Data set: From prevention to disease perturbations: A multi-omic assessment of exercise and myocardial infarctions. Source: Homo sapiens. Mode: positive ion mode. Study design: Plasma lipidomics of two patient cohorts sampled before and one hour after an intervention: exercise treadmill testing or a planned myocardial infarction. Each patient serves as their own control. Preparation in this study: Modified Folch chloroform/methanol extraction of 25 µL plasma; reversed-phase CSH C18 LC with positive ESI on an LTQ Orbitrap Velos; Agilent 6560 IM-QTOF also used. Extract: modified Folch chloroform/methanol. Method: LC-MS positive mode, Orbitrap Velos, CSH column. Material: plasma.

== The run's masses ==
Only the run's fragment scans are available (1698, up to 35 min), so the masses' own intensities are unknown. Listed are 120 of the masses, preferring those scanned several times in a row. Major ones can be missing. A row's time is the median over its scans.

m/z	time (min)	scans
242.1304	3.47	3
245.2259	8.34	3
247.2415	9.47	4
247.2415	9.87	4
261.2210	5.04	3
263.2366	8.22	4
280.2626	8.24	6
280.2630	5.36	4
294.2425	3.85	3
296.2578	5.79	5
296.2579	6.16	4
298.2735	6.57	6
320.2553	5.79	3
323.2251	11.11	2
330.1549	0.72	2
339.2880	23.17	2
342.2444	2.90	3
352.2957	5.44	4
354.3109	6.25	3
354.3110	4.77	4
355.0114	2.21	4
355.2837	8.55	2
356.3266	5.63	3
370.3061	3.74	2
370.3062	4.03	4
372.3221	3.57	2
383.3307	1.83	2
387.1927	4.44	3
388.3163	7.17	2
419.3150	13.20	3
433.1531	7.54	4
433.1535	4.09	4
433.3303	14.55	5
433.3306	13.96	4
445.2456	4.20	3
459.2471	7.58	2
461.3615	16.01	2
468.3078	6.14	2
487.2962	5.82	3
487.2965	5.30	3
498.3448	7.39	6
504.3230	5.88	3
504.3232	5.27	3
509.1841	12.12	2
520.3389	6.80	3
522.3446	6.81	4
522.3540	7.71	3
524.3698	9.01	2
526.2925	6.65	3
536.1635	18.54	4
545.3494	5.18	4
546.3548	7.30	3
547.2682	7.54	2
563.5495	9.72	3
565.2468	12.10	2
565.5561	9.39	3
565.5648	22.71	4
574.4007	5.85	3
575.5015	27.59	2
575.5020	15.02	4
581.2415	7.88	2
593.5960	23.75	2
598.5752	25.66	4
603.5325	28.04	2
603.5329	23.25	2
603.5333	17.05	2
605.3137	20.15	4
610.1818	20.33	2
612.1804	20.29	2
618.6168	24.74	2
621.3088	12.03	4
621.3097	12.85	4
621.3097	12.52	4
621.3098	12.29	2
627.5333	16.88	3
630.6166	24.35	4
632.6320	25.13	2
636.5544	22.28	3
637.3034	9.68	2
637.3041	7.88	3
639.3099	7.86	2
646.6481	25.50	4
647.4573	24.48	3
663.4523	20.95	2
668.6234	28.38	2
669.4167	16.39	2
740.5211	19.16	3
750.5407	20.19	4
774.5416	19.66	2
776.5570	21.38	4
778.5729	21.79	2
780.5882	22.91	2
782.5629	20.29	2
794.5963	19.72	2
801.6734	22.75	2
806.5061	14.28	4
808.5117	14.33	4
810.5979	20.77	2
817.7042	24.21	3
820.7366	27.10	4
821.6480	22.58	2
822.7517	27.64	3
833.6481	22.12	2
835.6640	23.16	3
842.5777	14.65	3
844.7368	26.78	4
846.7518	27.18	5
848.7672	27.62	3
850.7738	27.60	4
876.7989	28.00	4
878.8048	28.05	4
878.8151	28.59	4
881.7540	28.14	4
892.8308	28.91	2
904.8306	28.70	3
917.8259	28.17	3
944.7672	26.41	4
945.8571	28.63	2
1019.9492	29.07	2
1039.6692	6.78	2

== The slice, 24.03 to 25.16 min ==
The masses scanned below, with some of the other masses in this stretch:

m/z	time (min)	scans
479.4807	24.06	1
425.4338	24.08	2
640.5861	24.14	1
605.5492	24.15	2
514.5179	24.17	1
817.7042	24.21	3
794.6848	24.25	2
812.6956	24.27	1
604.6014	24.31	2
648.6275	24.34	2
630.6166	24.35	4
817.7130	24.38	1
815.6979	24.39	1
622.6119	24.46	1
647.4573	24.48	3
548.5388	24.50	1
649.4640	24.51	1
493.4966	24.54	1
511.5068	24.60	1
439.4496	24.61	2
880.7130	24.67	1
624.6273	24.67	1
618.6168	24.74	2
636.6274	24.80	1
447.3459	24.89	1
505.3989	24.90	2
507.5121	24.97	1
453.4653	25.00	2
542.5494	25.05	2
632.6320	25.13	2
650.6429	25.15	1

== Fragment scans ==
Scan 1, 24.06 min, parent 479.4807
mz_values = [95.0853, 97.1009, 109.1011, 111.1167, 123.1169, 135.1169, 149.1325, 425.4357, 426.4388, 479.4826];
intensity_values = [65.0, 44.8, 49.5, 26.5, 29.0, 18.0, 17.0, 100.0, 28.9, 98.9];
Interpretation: Best ion formula, uncertain: C32H63O2+. (p = 0.58).
Fragment ions:
  95.0853 C7H11+
  97.1009 C7H13+
  109.1011 C8H13+
  111.1167 C8H15+
  123.1169 C9H15+
  135.1169 C10H15+
  149.1325 C11H17+
  425.4357 C28H57O2+ (loss of C4H6)
  479.4826 C32H63O2+ (precursor)

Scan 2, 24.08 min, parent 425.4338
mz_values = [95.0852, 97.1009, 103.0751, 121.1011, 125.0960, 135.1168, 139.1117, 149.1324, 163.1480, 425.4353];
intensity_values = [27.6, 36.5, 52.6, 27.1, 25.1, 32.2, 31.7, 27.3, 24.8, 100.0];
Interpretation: The ion is C28H57O2+. (p = 0.98).
Fragment ions:
  95.0852 C7H11+
  97.1009 C7H13+
  103.0751 C5H11O2+
  121.1011 C9H13+
  125.0960 C8H13O+
  135.1168 C10H15+
  139.1117 C9H15O+
  149.1324 C11H17+
  163.1480 C12H19+
  425.4353 C28H57O2+ (precursor)

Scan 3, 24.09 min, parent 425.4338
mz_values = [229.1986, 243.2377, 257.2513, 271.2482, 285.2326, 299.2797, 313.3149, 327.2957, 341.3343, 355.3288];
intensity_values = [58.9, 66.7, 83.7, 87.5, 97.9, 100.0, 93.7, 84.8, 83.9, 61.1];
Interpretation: Best ion formula, uncertain: C28H57O2+. This scan alone may not settle the call. Some main peaks are unassigned, so the spectrum may be mixed.

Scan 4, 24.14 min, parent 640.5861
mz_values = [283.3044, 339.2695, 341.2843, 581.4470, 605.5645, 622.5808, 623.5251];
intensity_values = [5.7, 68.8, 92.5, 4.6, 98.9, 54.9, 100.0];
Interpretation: Best ion formula, uncertain: C39H78NO5+.

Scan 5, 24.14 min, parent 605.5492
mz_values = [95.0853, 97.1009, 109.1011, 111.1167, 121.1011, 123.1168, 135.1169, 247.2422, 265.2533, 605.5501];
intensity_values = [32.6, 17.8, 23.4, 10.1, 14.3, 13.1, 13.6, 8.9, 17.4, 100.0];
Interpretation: Likely formula C39H74O5 ([M+H-H2O]+, ion C39H73O4+). (p = 0.95). Likely class: Glycerolipids.
Fragment ions:
  95.0853 C7H11+
  97.1009 C7H13+
  109.1011 C8H13+
  111.1167 C8H15+
  121.1011 C9H13+
  123.1168 C9H15+
  135.1169 C10H15+
  247.2422 C18H31+
  265.2533 C18H33O+
  605.5501 C39H73O4+ (precursor)

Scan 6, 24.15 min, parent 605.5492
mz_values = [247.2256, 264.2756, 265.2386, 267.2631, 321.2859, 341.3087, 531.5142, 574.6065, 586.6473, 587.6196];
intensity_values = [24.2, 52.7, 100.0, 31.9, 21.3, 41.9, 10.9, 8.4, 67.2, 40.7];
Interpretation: Best ion formula, uncertain: C39H73O4+. Some main peaks are unassigned, so the spectrum may be mixed.

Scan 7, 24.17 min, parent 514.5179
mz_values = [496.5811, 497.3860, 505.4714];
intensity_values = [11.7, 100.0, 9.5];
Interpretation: Best ion formula, uncertain: C32H68NO3+. Another ion of the same compound would help confirm this. Some main peaks are unassigned, so the spectrum may be mixed.

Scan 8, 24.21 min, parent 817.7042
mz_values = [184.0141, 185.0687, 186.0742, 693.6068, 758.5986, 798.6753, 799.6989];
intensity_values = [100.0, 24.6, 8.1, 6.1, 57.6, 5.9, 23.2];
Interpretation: Best ion formula, uncertain: C47H96N2O6P+. The selected precursor is its M+2 isotope peak.

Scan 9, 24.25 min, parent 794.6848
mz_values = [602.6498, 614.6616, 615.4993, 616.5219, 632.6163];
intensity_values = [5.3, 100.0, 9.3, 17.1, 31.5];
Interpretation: Tentatively the lipid HexCer 42:1;O2 (C48H93NO8, [M+H-H2O]+). This scan alone may not settle the call. (p = 0.67).
Fragment ions:
  614.6616 C43H84N+ (loss of C5H8O7)

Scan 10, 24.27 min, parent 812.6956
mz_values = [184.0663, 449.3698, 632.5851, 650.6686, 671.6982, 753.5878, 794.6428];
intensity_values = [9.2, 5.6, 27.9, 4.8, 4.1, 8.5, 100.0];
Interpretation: The ion is C48H94NO8+. This scan alone may not settle the call. Some main peaks are unassigned, so the spectrum may be mixed.

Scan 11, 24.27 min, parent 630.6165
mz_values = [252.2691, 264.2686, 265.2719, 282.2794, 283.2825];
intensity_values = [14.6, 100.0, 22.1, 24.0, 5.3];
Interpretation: The ion is C42H80NO2+. (p = 1.00). Likely class: Sphingolipids.
Fragment ions:
  252.2691 C17H34N+
  264.2686 C18H34N+
  282.2794 C18H36NO+

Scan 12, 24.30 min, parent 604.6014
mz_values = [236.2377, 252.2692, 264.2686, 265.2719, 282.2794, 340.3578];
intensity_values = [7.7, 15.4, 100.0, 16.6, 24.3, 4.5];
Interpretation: Fragments are those of a ceramide. Mass fits Cer 18:1;O2/22:0, C40H79NO3, as [M+H-H2O]+.
Fragment ions:
  236.2377 C16H30N+
  252.2692 C17H34N+
  264.2686 C18H34N+
  282.2794 C18H36NO+
  340.3578 C22H46NO+

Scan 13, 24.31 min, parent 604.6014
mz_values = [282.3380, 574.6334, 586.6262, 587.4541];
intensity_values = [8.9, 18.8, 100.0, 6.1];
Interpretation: Best ion formula, uncertain: C40H78NO2+. This scan alone may not settle the call. Some main peaks are unassigned, so the spectrum may be mixed.

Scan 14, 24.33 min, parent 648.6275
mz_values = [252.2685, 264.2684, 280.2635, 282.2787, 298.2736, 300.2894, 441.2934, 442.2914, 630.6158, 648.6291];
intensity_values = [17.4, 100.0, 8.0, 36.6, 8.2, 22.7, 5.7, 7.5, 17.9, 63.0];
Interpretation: Cer 18:1;O2/24:1, C42H81NO3, [M+H]+; ceramide by its class-specific fragments.
Fragment ions:
  252.2685 C17H34N+
  264.2684 C18H34N+
  280.2635 C18H34NO+
  282.2787 C18H36NO+
  298.2736 C18H36NO2+
  300.2894 C18H38NO2+
  648.6291 C42H82NO3+ (precursor)

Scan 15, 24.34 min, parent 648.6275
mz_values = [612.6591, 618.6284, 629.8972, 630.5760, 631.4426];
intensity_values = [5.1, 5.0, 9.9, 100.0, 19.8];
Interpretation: Best ion formula, uncertain: C42H82NO3+. This scan alone may not settle the call.

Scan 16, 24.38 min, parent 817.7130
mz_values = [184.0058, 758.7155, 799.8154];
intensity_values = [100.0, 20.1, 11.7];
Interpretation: Best ion formula, uncertain: C47H98N2O6P+. This scan alone may not settle the call.

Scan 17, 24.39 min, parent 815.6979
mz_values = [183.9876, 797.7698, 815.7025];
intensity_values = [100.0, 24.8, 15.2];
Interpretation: The ion is C47H96N2O6P+.

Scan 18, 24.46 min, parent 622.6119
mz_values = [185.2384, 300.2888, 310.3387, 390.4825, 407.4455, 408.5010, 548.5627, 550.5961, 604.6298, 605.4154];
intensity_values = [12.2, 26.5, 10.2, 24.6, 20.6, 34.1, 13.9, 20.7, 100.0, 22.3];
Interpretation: Best ion formula, uncertain: C40H80NO3+.

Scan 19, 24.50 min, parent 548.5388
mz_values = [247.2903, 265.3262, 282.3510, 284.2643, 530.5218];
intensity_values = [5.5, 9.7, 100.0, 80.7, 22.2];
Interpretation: The ion is C36H70NO2+. This scan alone may not settle the call. Some main peaks are unassigned, so the spectrum may be mixed.

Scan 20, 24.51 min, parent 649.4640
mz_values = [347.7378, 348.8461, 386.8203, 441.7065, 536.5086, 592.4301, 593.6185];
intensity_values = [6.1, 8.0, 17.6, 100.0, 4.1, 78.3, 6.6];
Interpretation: The ion is C42H64O3P+. The selected precursor is its M+2 isotope peak.

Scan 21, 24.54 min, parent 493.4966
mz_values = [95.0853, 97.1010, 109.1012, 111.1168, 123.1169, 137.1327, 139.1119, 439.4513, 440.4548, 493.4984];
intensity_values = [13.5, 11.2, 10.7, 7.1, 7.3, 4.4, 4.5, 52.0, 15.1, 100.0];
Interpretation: Best ion formula, uncertain: C33H65O2+. This scan alone may not settle the call. (p = 0.72).
Fragment ions:
  95.0853 C7H11+
  97.1010 C7H13+
  109.1012 C8H13+
  111.1168 C8H15+
  123.1169 C9H15+
  137.1327 C10H17+
  139.1119 C9H15O+
  439.4513 C29H59O2+ (loss of C4H6)
  493.4984 C33H65O2+ (precursor)

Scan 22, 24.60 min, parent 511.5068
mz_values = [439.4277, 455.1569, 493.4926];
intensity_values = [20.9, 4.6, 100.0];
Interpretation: Best ion formula, uncertain: C33H67O3+. This scan alone may not settle the call.

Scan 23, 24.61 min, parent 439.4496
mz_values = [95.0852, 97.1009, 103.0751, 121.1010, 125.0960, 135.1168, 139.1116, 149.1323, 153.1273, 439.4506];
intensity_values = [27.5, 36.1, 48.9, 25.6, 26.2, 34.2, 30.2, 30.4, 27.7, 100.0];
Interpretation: The ion is C29H59O2+. (p = 0.95). Likely class: Fatty Acyls.
Fragment ions:
  95.0852 C7H11+
  97.1009 C7H13+
  103.0751 C5H11O2+
  121.1010 C9H13+
  125.0960 C8H13O+
  135.1168 C10H15+
  139.1116 C9H15O+
  149.1323 C11H17+
  153.1273 C10H17O+
  439.4506 C29H59O2+ (precursor)

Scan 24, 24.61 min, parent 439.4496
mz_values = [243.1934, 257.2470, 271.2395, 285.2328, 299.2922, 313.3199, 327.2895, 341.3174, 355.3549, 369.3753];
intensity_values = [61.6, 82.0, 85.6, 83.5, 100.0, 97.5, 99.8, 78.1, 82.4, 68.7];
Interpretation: The ion is C29H59O2+. This scan alone may not settle the call. Some main peaks are unassigned, so the spectrum may be mixed.

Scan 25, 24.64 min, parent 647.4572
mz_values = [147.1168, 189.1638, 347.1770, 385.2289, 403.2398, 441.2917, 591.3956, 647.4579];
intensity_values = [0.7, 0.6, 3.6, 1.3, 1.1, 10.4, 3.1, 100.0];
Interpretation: Likely formula C42H63O3P ([M+H]+, ion C42H64O3P+). (p = 0.96). Likely class: Benzene and substituted derivatives.
Structure candidates for C42H63O3P [M+H]+, most likely first:
  Irgafos 168, CC(C)(C)c1ccc(OP(Oc2ccc(C(C)(C)C)cc2C(C)(C)C)Oc2ccc(C(C)(C)C)cc2C(C)(C)C)c(C(C)(C)C)c1 (0.42)
  tris(3,5-ditert-butylphenyl) phosphite, CC(C)(C)c1cc(OP(Oc2cc(C(C)(C)C)cc(C(C)(C)C)c2)Oc2cc(C(C)(C)C)cc(C(C)(C)C)c2)cc(C(C)(C)C)c1 (0.03)
  none of these (0.55)
Fragment ions:
  147.1168 C11H15+
  189.1638 C14H21+
  347.1770 C20H28O3P+
  403.2398 C24H36O3P+
  591.3956 C38H56O3P+ (loss of C4H8)
  647.4579 C42H64O3P+ (precursor)

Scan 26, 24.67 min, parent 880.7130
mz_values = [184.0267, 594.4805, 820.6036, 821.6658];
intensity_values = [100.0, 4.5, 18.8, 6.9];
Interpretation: Best ion formula, uncertain: C52H99NO7P+.

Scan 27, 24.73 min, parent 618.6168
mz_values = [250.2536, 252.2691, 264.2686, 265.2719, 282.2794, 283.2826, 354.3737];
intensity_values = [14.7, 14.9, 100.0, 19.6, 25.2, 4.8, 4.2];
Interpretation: Cer 18:1;O2/23:0, C41H81NO3, [M+H-H2O]+; ceramide by its class-specific fragments.
Fragment ions:
  250.2536 C17H32N+
  252.2691 C17H34N+
  264.2686 C18H34N+
  282.2794 C18H36NO+
  354.3737 C23H48NO+

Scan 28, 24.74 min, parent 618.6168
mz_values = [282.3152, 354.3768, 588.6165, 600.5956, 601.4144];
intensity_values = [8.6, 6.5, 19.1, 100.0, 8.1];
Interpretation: The ion is C41H80NO2+. This scan alone may not settle the call. Some main peaks are unassigned, so the spectrum may be mixed.

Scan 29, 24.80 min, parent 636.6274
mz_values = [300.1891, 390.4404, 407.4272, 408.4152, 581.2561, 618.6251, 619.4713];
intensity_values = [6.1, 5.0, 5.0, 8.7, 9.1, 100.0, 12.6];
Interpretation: Best ion formula, uncertain: C41H82NO3+.

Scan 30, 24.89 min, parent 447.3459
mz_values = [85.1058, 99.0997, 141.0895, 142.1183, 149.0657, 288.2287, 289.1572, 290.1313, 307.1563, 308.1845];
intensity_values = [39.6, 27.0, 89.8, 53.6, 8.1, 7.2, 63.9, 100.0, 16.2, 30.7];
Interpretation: Best ion formula, uncertain: C28H47O4+. This scan alone may not settle the call. Some main peaks are unassigned, so the spectrum may be mixed.

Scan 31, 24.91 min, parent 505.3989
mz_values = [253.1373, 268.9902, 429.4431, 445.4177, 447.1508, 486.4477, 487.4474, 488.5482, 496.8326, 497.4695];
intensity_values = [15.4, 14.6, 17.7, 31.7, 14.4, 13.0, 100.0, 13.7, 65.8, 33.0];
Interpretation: Best ion formula, uncertain: C30H53N2O4+. This scan alone may not settle the call.

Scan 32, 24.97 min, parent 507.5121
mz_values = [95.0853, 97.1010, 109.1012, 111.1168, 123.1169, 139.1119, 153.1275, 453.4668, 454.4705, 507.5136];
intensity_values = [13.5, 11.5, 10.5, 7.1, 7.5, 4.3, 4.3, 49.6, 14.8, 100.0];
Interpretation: Best ion formula, uncertain: C34H67O2+. (p = 0.52).
Fragment ions:
  95.0853 C7H11+
  97.1010 C7H13+
  109.1012 C8H13+
  111.1168 C8H15+
  123.1169 C9H15+
  139.1119 C9H15O+
  153.1275 C10H17O+
  453.4668 C30H61O2+ (loss of C4H6)
  507.5136 C34H67O2+ (precursor)

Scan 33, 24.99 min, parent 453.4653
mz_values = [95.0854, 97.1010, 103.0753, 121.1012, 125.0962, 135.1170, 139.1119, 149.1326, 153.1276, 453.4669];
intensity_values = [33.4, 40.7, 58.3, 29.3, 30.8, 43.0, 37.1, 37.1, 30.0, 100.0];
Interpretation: Best ion formula, uncertain: C30H61O2+. (p = 0.81). Likely class: Fatty Acyls.
Fragment ions:
  95.0854 C7H11+
  97.1010 C7H13+
  103.0753 C5H11O2+
  121.1012 C9H13+
  125.0962 C8H13O+
  135.1170 C10H15+
  139.1119 C9H15O+
  149.1326 C11H17+
  153.1276 C10H17O+
  453.4669 C30H61O2+ (precursor)

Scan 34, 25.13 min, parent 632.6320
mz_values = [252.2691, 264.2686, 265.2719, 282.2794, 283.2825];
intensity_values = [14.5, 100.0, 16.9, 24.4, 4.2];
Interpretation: The fragments point to ceramide: Cer 18:1;O2/24:0, C42H83NO3, [M+H-H2O]+. Double-bond positions are not determined.
Fragment ions:
  252.2691 C17H34N+
  264.2686 C18H34N+
  282.2794 C18H36NO+

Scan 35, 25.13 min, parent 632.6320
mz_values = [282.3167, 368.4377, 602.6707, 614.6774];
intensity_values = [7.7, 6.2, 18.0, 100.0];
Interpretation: Reads as inorganic or metal-containing ion. (p = 0.80)

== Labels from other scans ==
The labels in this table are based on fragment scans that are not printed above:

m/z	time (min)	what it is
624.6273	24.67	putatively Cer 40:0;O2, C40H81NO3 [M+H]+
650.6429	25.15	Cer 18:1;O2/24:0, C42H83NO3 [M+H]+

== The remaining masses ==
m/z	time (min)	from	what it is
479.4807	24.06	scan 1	tentatively C32H63O2+
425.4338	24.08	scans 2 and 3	C28H57O2+
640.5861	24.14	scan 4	tentatively C39H78NO5+
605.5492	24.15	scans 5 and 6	probably C39H74O5 [M+H-H2O]+
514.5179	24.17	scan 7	tentatively C32H68NO3+ (the spectrum may be mixed)
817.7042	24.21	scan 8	perhaps an isotope peak of C47H96N2O6P+
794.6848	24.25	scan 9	tentatively HexCer 42:1;O2, C48H93NO8 [M+H-H2O]+
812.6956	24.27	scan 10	probably C48H94NO8+ (the spectrum may be mixed)
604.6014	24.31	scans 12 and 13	Cer 18:1;O2/22:0, C40H79NO3 [M+H-H2O]+
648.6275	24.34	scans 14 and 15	Cer 18:1;O2/24:1, C42H81NO3 [M+H]+
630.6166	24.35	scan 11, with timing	probably [M+H-H2O]+ of the molecule that gives 648.6275 (Cer 18:1;O2/24:1)
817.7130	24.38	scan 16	tentatively C47H98N2O6P+
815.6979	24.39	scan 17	probably C47H96N2O6P+
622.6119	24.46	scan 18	tentatively C40H80NO3+
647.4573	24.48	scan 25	probably C42H63O3P [M+H]+
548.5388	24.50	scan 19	probably C36H70NO2+ (the spectrum may be mixed)
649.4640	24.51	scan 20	perhaps an isotope peak of C42H64O3P+
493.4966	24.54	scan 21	tentatively C33H65O2+
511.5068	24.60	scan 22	tentatively C33H67O3+
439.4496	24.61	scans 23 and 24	C29H59O2+
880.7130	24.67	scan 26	tentatively C52H99NO7P+
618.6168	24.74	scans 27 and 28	Cer 18:1;O2/23:0, C41H81NO3 [M+H-H2O]+
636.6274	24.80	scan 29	tentatively C41H82NO3+
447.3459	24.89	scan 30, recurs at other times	tentatively C28H47O4+ (the spectrum may be mixed) (perhaps background, or a peak's tail)
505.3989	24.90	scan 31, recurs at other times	tentatively C30H53N2O4+ (perhaps background, or a peak's tail)
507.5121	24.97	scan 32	tentatively C34H67O2+
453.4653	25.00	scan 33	tentatively C30H61O2+
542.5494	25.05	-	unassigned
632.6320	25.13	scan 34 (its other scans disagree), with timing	probably [M+H-H2O]+ of the molecule that gives 650.6429 (Cer 18:1;O2/24:0)

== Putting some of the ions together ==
- At 24.34 min, 2 masses probably come from one molecule, Cer 18:1;O2/24:1 (C42H81NO3): 648.6275 [M+H]+ and 630.6166 [M+H-H2O]+.
- At 25.15 min, 2 masses probably come from one molecule, Cer 18:1;O2/24:0 (C42H83NO3): 650.6429 [M+H]+ and 632.6320 [M+H-H2O]+.